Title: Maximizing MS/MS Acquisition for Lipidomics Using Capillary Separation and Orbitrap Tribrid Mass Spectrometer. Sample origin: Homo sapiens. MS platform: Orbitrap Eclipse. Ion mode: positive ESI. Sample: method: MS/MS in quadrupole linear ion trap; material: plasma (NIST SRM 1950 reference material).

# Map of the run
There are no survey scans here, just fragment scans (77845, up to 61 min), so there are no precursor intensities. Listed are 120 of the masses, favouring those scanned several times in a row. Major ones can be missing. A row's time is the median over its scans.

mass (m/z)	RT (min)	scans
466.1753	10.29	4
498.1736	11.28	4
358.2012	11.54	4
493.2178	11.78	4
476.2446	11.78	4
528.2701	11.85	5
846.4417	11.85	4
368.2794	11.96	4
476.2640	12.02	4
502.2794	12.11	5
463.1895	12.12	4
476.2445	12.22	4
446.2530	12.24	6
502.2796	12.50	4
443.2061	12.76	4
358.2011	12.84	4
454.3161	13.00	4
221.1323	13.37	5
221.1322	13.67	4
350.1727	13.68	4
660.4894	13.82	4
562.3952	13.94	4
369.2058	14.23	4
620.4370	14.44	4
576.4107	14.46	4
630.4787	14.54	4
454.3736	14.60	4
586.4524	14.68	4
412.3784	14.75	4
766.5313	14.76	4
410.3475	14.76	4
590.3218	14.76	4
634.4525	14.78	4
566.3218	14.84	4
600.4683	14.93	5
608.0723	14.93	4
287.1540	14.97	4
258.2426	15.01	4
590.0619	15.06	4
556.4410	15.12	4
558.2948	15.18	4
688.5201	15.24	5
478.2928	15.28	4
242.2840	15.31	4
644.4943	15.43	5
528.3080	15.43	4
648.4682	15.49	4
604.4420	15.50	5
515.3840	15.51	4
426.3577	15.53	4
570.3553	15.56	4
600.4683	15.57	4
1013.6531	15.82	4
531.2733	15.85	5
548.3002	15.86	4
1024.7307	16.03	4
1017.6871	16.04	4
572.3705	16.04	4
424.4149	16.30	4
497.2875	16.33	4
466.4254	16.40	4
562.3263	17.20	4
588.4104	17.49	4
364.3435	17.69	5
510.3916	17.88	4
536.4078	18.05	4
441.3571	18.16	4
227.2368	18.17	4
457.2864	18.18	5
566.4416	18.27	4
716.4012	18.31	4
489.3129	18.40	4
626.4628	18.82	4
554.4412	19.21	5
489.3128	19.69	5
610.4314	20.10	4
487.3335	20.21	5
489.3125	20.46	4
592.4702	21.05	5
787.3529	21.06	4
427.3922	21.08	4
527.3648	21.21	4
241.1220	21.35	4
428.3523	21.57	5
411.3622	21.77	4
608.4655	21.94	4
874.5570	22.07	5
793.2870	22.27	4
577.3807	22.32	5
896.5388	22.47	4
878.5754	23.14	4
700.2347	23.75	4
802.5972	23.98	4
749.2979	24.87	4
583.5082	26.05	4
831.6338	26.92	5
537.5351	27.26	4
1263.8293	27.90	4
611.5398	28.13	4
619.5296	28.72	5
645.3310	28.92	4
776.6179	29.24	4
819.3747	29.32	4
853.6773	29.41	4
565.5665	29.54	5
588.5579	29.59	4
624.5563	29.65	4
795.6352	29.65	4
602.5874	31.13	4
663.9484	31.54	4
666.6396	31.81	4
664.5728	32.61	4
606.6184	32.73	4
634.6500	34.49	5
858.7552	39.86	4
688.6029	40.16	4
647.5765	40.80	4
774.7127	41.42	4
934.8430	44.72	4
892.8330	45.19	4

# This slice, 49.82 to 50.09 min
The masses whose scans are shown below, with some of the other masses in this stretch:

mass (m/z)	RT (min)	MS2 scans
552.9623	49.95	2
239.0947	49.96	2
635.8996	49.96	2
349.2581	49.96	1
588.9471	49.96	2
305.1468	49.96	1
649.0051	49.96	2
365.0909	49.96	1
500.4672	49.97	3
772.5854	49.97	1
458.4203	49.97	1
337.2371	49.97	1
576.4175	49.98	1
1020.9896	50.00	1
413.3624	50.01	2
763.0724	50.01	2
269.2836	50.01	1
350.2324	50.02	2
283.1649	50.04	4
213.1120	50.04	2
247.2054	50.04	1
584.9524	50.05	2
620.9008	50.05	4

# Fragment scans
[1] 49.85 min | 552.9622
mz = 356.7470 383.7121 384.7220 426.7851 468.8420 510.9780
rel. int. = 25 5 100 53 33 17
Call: Reads as inorganic or metal-containing ion. Confidence 0.65.

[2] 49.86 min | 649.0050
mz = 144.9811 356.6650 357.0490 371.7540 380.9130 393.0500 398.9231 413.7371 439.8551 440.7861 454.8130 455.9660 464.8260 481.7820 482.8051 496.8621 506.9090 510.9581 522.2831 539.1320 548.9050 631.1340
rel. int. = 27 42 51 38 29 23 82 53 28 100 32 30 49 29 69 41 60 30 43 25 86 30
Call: Reads as inorganic or metal-containing ion. Confidence 0.65.

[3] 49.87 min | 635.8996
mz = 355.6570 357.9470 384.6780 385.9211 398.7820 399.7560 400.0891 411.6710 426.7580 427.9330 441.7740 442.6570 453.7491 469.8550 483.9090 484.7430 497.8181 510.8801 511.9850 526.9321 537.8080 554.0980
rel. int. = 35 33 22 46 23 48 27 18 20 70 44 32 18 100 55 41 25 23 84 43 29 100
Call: Reads as inorganic or metal-containing ion. Confidence 0.65.

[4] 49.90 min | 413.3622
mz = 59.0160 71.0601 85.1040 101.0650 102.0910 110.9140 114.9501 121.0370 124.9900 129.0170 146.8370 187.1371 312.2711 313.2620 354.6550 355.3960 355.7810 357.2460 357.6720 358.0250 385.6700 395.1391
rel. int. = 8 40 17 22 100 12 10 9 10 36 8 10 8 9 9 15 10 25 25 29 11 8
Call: No confident match or formula.

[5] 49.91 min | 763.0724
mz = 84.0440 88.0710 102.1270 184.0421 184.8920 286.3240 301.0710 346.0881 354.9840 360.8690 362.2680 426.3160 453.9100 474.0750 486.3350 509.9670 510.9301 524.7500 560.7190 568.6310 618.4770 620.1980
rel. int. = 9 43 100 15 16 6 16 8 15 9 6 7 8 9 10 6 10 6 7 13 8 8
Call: Unassigned.

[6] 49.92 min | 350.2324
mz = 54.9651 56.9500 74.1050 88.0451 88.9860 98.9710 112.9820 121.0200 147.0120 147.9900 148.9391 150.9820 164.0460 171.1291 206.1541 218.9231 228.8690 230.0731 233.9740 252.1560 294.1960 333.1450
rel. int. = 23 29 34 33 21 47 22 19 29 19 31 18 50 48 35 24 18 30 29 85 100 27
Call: Tentative composition C20H32NO4+. Some main peaks are unassigned, so the spectrum may be mixed.

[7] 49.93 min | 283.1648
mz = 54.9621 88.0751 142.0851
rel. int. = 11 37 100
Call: Tentative composition C14H23N2O4+. This scan alone may not settle the call. Confidence 0.73.
Peaks:
- m/z 142.0851 C7H12NO2+ (C7H11NO2 lost)
- m/z 88.0751 C4H10NO+ (C10H13NO3 lost)

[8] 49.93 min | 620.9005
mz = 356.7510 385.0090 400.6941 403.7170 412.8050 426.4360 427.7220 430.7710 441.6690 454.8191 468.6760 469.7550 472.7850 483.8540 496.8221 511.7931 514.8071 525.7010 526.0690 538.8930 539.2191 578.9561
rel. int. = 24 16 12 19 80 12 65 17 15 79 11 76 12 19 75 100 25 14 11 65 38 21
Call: Reads as inorganic or metal-containing ion. Confidence 0.65.

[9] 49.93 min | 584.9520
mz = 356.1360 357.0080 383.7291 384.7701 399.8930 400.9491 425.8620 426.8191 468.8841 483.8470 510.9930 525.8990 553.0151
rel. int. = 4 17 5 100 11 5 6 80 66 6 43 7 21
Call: Reads as inorganic or metal-containing ion. Confidence 0.65.

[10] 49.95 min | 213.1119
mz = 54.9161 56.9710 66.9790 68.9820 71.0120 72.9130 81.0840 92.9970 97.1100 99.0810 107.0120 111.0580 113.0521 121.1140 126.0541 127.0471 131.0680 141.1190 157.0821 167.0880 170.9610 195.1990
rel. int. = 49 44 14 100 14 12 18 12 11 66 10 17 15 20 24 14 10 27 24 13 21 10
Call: Tentative composition C11H17O4+. This scan alone may not settle the call. Some main peaks are unassigned, so the spectrum may be mixed.

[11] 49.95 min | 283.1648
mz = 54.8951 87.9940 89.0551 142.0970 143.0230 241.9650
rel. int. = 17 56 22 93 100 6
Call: Tentative composition C14H23N2O4+. This scan alone may not settle the call. Confidence 0.72.
Structure candidates for C7H11NO2 [2M+H]+, most likely first:
- 1-morpholin-4-ylprop-2-en-1-one, C=CC(=O)N1CCOCC1 0.24
- none of these 0.76

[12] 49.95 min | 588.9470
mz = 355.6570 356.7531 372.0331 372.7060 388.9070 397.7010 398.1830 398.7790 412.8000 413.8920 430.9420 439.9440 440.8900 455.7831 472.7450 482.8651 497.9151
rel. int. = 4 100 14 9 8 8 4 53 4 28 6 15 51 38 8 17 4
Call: Reads as inorganic or metal-containing ion. Confidence 0.65.

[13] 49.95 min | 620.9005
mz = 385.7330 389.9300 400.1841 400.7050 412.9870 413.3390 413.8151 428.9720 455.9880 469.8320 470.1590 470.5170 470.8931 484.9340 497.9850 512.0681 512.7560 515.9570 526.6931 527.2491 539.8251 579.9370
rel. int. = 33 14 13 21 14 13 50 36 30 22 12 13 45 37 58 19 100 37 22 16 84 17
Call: Reads as inorganic or metal-containing ion. Confidence 0.65.

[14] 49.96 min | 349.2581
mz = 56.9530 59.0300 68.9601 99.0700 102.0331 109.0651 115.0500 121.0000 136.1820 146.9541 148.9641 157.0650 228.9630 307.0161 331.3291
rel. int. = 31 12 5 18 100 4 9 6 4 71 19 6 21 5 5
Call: Not annotated.

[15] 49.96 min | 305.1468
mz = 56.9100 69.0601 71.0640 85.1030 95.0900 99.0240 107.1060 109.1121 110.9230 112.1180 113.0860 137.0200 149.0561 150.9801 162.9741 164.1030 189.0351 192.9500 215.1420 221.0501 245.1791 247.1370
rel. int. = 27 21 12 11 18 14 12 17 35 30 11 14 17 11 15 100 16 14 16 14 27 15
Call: Tentative composition C14H22N2NaO4+. Another ion of the same compound would help confirm this. Some main peaks are unassigned, so the spectrum may be mixed.

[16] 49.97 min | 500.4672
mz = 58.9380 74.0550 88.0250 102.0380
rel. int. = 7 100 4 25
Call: Tentative composition C30H62NO4+. This scan alone may not settle the call. Some main peaks are unassigned, so the spectrum may be mixed.

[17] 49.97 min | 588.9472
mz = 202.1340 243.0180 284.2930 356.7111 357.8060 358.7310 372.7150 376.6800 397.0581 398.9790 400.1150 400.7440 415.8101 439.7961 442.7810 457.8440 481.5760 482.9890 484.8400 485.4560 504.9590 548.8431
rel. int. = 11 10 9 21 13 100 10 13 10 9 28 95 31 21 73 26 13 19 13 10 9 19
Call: Reads as inorganic or metal-containing ion. Confidence 0.65.

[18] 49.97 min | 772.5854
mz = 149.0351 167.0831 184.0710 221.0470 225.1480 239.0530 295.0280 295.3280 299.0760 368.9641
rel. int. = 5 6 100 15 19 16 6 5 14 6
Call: Tentative composition C43H83NO8P+.

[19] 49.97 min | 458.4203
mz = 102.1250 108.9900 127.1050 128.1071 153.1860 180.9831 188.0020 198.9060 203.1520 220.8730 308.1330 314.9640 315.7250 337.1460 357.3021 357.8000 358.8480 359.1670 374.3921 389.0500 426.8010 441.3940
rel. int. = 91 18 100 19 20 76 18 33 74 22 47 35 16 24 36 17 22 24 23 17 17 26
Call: Tentative composition C27H56NO4+. Some main peaks are unassigned, so the spectrum may be mixed.

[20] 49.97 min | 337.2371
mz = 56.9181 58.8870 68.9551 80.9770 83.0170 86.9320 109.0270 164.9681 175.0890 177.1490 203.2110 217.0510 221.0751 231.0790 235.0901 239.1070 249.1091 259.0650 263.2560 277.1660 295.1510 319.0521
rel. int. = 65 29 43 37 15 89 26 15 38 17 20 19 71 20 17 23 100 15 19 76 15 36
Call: Tentative composition C20H33O4+. Some main peaks are unassigned, so the spectrum may be mixed.

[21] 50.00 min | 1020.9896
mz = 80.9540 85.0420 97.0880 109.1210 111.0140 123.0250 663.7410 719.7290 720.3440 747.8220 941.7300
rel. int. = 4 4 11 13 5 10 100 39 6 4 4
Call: Tentative composition C65H130NO6+.

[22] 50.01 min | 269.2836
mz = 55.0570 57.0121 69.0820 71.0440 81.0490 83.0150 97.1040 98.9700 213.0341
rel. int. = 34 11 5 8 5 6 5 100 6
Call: Tentative composition C18H37O+. Some main peaks are unassigned, so the spectrum may be mixed.

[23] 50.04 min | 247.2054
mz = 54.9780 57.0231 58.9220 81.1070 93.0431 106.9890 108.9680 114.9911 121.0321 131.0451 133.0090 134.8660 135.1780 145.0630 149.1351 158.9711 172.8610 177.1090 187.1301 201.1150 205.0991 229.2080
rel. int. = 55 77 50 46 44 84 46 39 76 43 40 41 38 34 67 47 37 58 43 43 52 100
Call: No annotation.

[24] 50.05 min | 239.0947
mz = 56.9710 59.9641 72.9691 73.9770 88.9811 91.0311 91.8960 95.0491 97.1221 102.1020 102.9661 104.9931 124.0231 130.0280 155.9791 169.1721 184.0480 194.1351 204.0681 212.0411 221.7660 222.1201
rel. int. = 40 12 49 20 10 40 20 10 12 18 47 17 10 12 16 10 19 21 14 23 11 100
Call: No annotation.

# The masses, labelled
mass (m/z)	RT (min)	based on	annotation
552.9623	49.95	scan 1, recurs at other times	probably an inorganic or metal-containing ion (perhaps background, or a peak's tail)
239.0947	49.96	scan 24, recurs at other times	no label (perhaps background, or a peak's tail)
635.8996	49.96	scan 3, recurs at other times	probably an inorganic or metal-containing ion (perhaps background, or a peak's tail)
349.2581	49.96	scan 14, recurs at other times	no label (perhaps background, or a peak's tail)
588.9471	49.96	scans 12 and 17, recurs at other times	probably an inorganic or metal-containing ion (perhaps background, or a peak's tail)
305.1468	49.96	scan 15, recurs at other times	tentatively C14H22N2NaO4+ (the spectrum may be mixed) (perhaps background, or a peak's tail)
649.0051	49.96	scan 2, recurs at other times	probably an inorganic or metal-containing ion (perhaps background, or a peak's tail)
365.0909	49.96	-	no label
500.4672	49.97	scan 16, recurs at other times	tentatively C30H62NO4+ (the spectrum may be mixed) (perhaps background, or a peak's tail)
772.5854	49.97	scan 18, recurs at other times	tentatively C43H83NO8P+ (perhaps background, or a peak's tail)
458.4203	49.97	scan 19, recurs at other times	tentatively C27H56NO4+ (the spectrum may be mixed) (perhaps background, or a peak's tail)
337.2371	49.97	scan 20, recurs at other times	tentatively C20H33O4+ (the spectrum may be mixed) (perhaps background, or a peak's tail)
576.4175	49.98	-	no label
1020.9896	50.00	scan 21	tentatively C65H130NO6+
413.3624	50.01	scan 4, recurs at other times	no label (perhaps background, or a peak's tail)
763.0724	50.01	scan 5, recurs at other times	no label (perhaps background, or a peak's tail)
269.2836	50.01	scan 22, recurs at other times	tentatively C18H37O+ (the spectrum may be mixed) (perhaps background, or a peak's tail)
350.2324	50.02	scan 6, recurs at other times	tentatively C20H32NO4+ (the spectrum may be mixed) (perhaps background, or a peak's tail)
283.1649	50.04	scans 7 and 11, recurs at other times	tentatively C14H23N2O4+ (perhaps background, or a peak's tail)
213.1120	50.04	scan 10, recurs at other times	tentatively C11H17O4+ (the spectrum may be mixed) (perhaps background, or a peak's tail)
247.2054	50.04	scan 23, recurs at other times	no label (perhaps background, or a peak's tail)
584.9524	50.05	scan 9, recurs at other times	probably an inorganic or metal-containing ion (perhaps background, or a peak's tail)
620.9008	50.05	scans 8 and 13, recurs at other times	probably an inorganic or metal-containing ion (perhaps background, or a peak's tail)